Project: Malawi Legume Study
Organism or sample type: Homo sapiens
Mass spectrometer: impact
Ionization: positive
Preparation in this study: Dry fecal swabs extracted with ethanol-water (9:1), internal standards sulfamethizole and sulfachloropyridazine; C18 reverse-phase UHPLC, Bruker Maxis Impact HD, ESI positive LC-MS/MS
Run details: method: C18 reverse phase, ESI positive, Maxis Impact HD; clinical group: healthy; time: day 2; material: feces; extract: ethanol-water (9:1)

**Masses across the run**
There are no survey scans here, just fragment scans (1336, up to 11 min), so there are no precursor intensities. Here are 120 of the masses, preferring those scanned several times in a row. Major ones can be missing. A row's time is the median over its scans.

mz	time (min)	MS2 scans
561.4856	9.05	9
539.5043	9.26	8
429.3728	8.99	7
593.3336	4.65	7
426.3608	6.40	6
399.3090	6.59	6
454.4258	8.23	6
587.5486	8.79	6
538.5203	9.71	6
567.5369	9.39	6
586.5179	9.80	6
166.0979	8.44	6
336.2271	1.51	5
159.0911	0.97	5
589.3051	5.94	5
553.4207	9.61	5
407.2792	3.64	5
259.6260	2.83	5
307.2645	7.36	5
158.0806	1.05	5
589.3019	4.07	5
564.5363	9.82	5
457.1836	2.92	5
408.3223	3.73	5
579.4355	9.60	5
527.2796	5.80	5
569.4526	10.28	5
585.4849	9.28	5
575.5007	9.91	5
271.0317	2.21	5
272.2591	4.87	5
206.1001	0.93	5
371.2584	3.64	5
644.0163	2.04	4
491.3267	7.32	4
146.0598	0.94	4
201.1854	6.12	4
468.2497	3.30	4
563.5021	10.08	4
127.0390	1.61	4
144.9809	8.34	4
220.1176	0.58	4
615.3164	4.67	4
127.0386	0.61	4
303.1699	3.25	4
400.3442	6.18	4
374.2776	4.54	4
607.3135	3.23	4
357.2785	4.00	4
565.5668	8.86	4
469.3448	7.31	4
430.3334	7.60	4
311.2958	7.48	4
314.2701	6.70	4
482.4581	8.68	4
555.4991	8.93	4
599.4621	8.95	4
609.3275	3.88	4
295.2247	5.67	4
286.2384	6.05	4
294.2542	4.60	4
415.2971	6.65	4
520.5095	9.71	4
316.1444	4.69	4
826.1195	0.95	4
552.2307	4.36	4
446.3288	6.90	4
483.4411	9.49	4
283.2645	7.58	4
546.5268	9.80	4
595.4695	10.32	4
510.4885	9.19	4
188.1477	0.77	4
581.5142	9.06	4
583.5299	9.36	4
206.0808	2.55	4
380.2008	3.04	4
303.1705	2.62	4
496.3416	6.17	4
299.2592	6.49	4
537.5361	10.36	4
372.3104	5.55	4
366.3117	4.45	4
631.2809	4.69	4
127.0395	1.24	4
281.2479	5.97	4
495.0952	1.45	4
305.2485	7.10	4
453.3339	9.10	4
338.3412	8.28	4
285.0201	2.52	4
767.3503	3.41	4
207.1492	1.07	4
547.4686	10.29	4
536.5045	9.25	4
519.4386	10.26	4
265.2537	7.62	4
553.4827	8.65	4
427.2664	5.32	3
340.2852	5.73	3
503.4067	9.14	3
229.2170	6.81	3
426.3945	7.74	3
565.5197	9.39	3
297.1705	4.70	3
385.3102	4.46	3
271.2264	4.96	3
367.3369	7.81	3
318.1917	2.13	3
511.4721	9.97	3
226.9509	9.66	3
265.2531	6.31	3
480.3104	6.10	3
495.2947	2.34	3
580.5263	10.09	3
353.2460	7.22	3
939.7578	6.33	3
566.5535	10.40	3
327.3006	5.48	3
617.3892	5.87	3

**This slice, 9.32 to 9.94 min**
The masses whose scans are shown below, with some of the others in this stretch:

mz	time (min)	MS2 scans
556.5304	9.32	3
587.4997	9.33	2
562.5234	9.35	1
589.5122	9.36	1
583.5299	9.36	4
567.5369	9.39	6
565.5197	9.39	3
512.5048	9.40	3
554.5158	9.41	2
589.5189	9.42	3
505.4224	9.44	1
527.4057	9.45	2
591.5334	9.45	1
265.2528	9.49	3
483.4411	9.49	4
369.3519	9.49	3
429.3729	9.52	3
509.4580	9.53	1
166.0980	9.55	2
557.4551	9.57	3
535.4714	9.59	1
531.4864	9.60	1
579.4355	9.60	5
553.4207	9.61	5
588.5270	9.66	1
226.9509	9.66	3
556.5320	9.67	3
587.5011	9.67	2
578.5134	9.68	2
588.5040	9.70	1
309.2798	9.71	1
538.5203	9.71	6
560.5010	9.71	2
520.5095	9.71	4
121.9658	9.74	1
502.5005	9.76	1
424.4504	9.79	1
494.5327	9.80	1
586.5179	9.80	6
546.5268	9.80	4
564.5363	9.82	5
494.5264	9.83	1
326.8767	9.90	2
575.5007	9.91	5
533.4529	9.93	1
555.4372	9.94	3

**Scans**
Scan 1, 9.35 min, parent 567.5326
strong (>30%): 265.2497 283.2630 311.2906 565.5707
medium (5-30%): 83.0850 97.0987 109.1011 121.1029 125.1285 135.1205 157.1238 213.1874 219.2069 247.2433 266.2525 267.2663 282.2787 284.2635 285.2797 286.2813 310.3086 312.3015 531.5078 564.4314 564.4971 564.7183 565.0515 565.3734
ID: Composition C36H71O4+; not identified further. A better scan would help confirm this. Much of the strong signal is not assigned to this ion.

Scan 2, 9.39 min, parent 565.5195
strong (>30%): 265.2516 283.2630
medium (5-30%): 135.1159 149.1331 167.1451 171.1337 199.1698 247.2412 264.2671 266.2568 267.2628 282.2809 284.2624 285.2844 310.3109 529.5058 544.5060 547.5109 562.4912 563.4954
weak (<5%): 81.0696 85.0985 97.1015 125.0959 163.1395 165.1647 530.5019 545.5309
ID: Composition C36H69O4+; not identified further. A better scan would help confirm this.
Assigned peaks:
- 81.0696 C6H9+
- 97.1015 C7H13+
- 135.1159 C10H15+
- 149.1331 C11H17+
- 165.1647 C12H21+
- 199.1698 C12H23O2+
- 247.2412 C18H31+
- 265.2516 C18H33O+
- 283.2630 C18H35O2+
- 547.5109 C36H67O3+

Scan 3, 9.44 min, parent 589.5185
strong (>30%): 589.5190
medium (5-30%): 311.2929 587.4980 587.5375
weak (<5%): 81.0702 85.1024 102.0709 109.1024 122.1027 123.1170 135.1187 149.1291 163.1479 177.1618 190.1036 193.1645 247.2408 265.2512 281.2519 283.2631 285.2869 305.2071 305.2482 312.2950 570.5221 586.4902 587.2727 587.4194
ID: Ion formula probably C36H70NaO4+. A better scan would help confirm this.

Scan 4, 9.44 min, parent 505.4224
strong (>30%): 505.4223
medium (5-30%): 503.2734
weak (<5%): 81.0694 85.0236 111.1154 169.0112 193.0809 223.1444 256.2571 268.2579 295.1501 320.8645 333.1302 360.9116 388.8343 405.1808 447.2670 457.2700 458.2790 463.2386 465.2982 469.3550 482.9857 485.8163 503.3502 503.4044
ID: Composition C30H58NaO4+; not identified further. Another ion of the same compound would help confirm this.

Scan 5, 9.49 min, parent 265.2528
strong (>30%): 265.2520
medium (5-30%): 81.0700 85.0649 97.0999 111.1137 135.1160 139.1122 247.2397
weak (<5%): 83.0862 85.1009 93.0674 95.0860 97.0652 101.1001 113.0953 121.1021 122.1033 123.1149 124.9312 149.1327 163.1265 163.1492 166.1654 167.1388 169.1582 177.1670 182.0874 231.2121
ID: Composition C18H33O+; not identified further. Possibly formed in the source.
Assigned peaks:
- 81.0700 C6H9+
- 83.0862 C6H11+
- 85.0649 C5H9O+
- 85.1009 C6H13+
- 95.0860 C7H11+
- 97.0652 C6H9O+
- 113.0953 C7H13O+
- 121.1021 C9H13+
- 135.1160 C10H15+
- 139.1122 C9H15O+
- 149.1327 C11H17+
- 163.1492 C12H19+
- 169.1582 C11H21O+
- 231.2121 C17H27+
- 265.2520 C18H33O+ (precursor)

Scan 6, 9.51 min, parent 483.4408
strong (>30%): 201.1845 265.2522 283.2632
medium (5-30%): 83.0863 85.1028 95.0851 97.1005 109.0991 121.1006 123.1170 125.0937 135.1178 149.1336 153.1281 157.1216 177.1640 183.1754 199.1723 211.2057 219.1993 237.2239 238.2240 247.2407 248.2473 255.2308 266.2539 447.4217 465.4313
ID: Tentatively 12-dodecanoyloxyoctadecanoic acid, CCCCCCCCCCCC(=O)OC(CCCCCC)CCCCCCCCCCC(=O)O or a related isomer (C30H58O4, [M+H]+). Likely class: Fatty Acyls.
Structure candidates for C30H58O4 [M+H]+, most likely first:
- FAHFA 30:0, CCCCCCCCCCCC(=O)OC(CCCCCCCCC)CCCCCCCC(=O)O 0.10
- 12-dodecanoyloxyoctadecanoic acid, CCCCCCCCCCCC(=O)OC(CCCCCC)CCCCCCCCCCC(=O)O 0.10
- 10-dodecanoyloxyoctadecanoic acid, CCCCCCCCCCCC(=O)OC(CCCCCCCC)CCCCCCCCC(=O)O 0.04
- not listed 0.76
Assigned peaks:
- 83.0863 C6H11+
- 95.0851 C7H11+
- 97.1005 C7H13+
- 121.1006 C9H13+
- 123.1170 C9H15+
- 135.1178 C10H15+
- 149.1336 C11H17+
- 153.1281 C10H17O+
- 157.1216 C9H17O2+
- 177.1640 C13H21+
- 183.1754 C12H23O+
- 201.1845 C12H25O2+
- 211.2057 C14H27O+
- 247.2407 C18H31+
- 255.2308 C16H31O2+
- 265.2522 C18H33O+
- 283.2632 C18H35O2+
- 447.4217 C30H55O2+
- 465.4313 C30H57O3+

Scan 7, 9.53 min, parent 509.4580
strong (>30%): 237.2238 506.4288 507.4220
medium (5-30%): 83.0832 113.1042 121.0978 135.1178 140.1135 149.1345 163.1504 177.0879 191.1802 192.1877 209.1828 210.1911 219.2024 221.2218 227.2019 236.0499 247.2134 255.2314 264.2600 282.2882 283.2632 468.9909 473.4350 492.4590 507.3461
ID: Ion formula probably C32H61O4+. Much of the strong signal is not assigned to this ion.

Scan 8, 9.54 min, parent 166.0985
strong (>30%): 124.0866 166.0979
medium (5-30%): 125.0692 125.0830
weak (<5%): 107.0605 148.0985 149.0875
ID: Ion C8H12N3O+, likely [M+H]+ of C8H11N3O; structure open.
Structure candidates for C8H11N3O [M+H]+, most likely first:
- N-(2,4-diaminophenyl)acetamide, CC(=O)Nc1ccc(N)cc1N 0.06
- CC(=O)Nc1ccc(C)c(N)n1 (in silico) 0.05
- CC(=O)Nc1nc(N)ccc1C (in silico) 0.04
- CC(=O)Nc1cc(C)cc(N)n1 (in silico) 0.04
- not listed 0.81
Assigned peaks:
- 124.0866 C6H10N3+
- 166.0979 C8H12N3O+ (precursor)

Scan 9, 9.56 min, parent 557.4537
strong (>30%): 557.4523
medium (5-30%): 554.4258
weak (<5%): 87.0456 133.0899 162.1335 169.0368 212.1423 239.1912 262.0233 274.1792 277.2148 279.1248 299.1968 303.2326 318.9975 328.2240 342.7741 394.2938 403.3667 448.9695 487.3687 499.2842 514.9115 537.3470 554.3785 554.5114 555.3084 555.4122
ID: Ion formula probably C36H61O4+. Another ion of the same compound would help confirm this.

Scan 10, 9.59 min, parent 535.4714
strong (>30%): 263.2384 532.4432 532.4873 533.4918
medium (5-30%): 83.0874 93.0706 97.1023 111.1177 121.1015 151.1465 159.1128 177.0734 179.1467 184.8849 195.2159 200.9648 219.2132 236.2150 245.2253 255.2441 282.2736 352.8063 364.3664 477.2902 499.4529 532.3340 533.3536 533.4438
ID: Ion formula probably C34H63O4+. A better scan would help confirm this. Much of the strong signal is not assigned to this ion.

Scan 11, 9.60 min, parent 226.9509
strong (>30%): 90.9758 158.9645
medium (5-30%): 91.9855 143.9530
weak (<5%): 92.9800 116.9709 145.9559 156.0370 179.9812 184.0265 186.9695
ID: Reads as salt cluster ion. A better scan would help confirm this.

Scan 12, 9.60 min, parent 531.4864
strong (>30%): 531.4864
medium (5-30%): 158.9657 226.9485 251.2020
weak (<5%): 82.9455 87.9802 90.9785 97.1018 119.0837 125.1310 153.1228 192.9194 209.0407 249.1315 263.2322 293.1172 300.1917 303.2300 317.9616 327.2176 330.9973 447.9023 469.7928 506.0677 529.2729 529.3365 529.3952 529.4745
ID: Composition C32H64N2NaO2+; not identified further. Another ion of the same compound would help confirm this.

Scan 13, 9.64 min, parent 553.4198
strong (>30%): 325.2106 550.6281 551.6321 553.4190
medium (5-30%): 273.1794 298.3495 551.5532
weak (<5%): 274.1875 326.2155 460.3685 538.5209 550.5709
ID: Ion formula probably C34H58NaO4+. A better scan would help confirm this. Much of the strong signal is not assigned to this ion.

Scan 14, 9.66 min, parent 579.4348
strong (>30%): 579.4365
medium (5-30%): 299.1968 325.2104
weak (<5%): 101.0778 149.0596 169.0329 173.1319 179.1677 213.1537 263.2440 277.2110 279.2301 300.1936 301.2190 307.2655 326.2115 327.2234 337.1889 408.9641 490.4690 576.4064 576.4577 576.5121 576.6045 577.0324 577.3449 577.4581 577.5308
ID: Ion formula probably C36H60NaO4+. A better scan would help confirm this.

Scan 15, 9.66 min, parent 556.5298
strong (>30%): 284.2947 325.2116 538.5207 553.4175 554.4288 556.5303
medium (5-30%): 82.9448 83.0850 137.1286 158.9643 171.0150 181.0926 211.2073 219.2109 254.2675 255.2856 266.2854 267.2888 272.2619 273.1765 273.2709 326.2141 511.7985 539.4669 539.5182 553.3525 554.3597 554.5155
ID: Likely the lipid Cer 34:0;O3 (C34H69NO4, [M+H]+). Much of the strong signal is not assigned to this ion.

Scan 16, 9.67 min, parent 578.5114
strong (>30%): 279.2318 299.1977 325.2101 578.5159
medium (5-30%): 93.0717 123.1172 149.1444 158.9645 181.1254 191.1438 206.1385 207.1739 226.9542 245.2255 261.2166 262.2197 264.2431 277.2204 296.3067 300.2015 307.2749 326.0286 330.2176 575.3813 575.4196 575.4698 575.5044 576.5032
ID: Comes out with scan 15, and the two masses fit one molecule, C34H69NO4, as [M+H]+ there and [M+Na]+ here. So this ion is probably C34H69NNaO4+.

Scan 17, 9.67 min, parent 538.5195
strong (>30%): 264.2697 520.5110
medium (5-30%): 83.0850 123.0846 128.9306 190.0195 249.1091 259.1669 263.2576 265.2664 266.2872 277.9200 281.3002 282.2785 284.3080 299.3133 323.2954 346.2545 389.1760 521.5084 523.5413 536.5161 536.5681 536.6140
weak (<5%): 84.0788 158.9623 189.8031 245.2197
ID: [M+H]+ of Cer 18:1;O2/16:0, C34H67NO3 (rule-based lipid annotation).
Assigned peaks:
- 83.0850 C6H11+
- 264.2697 C18H34N+
- 282.2785 C18H36NO+
- 323.2954 C21H39O2+
- 520.5110 C34H66NO2+

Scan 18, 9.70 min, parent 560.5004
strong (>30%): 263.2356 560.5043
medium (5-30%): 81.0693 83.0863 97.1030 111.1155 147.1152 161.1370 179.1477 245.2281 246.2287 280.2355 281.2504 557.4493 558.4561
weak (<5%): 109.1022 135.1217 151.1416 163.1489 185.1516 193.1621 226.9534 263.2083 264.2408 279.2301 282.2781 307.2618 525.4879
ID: Appears at about the same time as scan 17, and the two masses fit one molecule, C34H67NO3, as [M+H]+ there and [M+Na]+ here. Going by this scan only: Ion formula probably C36H66NO3+. A better scan would help confirm this.

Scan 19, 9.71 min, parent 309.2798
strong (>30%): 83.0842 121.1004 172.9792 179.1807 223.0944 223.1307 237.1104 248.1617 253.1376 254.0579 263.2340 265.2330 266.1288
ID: Ion C20H37O2+, likely [M+H]+ of C20H36O2; structure open.

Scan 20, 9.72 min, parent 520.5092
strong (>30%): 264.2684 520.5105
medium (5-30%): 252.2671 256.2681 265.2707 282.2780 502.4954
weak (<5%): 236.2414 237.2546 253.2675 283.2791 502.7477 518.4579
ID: Comes out with scan 17, and together they fit one molecule, C34H67NO3, as [M+H]+ there and [M+H-H2O]+ here. So this ion is probably C34H66NO2+.
Assigned peaks:
- 252.2671 C17H34N+
- 264.2684 C18H34N+
- 282.2780 C18H36NO+
- 502.4954 C34H64NO+
- 520.5105 C34H66NO2+ (precursor)

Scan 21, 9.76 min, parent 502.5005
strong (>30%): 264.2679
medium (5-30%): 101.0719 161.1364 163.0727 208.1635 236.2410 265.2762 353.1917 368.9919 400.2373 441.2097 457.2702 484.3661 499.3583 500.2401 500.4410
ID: Ion formula probably C34H64NO+. Another ion of the same compound would help confirm this.
Assigned peaks:
- 264.2679 C18H34N+

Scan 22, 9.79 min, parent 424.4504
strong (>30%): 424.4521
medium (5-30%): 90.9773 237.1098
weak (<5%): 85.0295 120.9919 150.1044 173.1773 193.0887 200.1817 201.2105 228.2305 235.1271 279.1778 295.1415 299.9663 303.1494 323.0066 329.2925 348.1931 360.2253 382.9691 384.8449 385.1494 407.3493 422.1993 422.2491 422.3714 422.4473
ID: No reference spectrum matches. Formula: undetermined. By mass alone: 173.1773 C8H21N4+, 85.0295 C4H5O2+.

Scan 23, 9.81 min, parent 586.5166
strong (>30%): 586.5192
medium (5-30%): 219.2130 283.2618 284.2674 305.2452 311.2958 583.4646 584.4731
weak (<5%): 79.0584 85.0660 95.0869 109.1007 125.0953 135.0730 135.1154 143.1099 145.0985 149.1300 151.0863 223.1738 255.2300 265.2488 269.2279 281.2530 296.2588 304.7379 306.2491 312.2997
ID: A weak lead: Cer 36:2;O2, C36H69NO3, [M+Na]+. Another ion of the same compound would help confirm this.
Assigned peaks:
- 85.0660 C5H9O+
- 109.1007 C8H13+
- 125.0953 C8H13O+
- 255.2300 C16H31O2+
- 265.2488 C16H34NaO+
- 269.2279 C20H29+
- 283.2618 C18H35O2+
- 296.2588 C18H34NO2+
- 311.2958 C20H39O2+
- 586.5192 C36H69NNaO3+ (precursor)

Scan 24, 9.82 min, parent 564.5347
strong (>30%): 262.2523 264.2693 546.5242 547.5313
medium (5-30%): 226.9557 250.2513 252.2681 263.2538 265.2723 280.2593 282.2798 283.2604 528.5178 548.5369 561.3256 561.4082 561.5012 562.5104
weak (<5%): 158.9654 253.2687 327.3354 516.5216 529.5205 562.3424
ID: Comes out with scan 23, and the two masses fit one molecule, C36H69NO3, as [M+Na]+ there and [M+H]+ here. Cer 36:2;O2, C36H69NO3, [M+H]+; ceramide by its class-specific fragments.
Assigned peaks:
- 250.2513 C17H32N+
- 252.2681 C17H34N+
- 262.2523 C18H32N+
- 264.2693 C18H34N+
- 282.2798 C18H36NO+
- 528.5178 C36H66NO+
- 546.5242 C36H68NO2+

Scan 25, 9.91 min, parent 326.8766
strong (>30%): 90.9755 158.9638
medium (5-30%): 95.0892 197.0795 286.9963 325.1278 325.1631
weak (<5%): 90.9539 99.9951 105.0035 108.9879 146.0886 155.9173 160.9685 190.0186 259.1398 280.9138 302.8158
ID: Reads as inorganic or metal-containing ion. A better scan would help confirm this.

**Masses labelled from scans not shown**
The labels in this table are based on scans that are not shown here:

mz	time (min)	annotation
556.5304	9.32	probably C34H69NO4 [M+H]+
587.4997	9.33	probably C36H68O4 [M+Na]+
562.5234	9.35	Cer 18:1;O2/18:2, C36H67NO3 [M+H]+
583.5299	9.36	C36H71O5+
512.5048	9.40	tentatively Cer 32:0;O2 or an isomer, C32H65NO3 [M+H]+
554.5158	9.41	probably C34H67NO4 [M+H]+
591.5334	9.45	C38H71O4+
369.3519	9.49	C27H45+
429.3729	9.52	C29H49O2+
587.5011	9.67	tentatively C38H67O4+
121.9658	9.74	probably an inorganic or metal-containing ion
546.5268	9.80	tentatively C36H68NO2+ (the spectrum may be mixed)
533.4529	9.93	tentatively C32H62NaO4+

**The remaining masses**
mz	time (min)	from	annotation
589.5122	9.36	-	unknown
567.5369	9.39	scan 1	probably C36H71O4+ (the spectrum may be mixed)
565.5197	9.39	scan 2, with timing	probably [M+H]+ of the molecule that gives 587.4997 (C36H68O4)
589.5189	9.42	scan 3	tentatively C36H70NaO4+
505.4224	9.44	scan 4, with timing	probably [M+Na]+ of the molecule that gives 483.4411 (tentatively 12-dodecanoyloxyoctadecanoic acid or an isomer)
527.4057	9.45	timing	probably [M+2Na-H]+ of the molecule that gives 483.4411 (tentatively 12-dodecanoyloxyoctadecanoic acid or an isomer)
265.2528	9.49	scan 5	C18H33O+
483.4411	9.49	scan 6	tentatively 12-dodecanoyloxyoctadecanoic acid or an isomer, C30H58O4 [M+H]+
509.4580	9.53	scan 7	tentatively C32H61O4+ (the spectrum may be mixed)
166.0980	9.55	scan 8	probably C8H11N3O [M+H]+
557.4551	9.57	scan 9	tentatively C36H61O4+
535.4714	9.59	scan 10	tentatively C34H63O4+ (the spectrum may be mixed)
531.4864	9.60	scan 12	probably C32H64N2NaO2+
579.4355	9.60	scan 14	tentatively C36H60NaO4+
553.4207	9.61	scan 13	tentatively C34H58NaO4+ (the spectrum may be mixed)
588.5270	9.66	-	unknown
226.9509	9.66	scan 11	probably a salt cluster ion
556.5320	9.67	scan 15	likely Cer 34:0;O3, C34H69NO4 [M+H]+ (the spectrum may be mixed)
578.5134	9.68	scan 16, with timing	probably [M+Na]+ of the molecule that gives 556.5320 (likely Cer 34:0;O3)
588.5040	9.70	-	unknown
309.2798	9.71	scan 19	probably C20H36O2 [M+H]+
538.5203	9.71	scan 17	Cer 18:1;O2/16:0, C34H67NO3 [M+H]+
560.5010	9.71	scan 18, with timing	tentatively C36H66NO3+, though it may just be [M+Na]+ of the molecule that gives 538.5203 (Cer 18:1;O2/16:0)
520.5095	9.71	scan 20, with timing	probably [M+H-H2O]+ of the molecule that gives 538.5203 (Cer 18:1;O2/16:0)
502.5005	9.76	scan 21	tentatively C34H64NO+
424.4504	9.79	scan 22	unknown
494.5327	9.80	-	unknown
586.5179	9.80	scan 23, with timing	probably [M+Na]+ of the molecule that gives 564.5363 (Cer 36:2;O2)
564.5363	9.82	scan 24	Cer 36:2;O2, C36H69NO3 [M+H]+
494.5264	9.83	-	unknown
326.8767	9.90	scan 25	probably an inorganic or metal-containing ion
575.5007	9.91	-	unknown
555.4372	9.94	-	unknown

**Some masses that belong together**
- At 9.33 min, 2 masses probably come from one molecule, C36H68O4: 587.4997 [M+Na]+ and 565.5197 [M+H]+.
- At 9.49 min, 3 masses probably come from one molecule, tentatively 12-dodecanoyloxyoctadecanoic acid or an isomer (C30H58O4): 483.4411 [M+H]+, 505.4224 [M+Na]+ and 527.4057 [M+2Na-H]+.
- At 9.67 min, 2 masses probably come from one molecule, likely Cer 34:0;O3 (C34H69NO4): 556.5320 [M+H]+ and 578.5134 [M+Na]+.
- At 9.71 min, 2 masses probably come from one molecule, Cer 18:1;O2/16:0 (C34H67NO3): 538.5203 [M+H]+ and 520.5095 [M+H-H2O]+.
- At 9.82 min, 2 masses probably come from one molecule, Cer 36:2;O2 (C36H69NO3): 564.5363 [M+H]+ and 586.5179 [M+Na]+.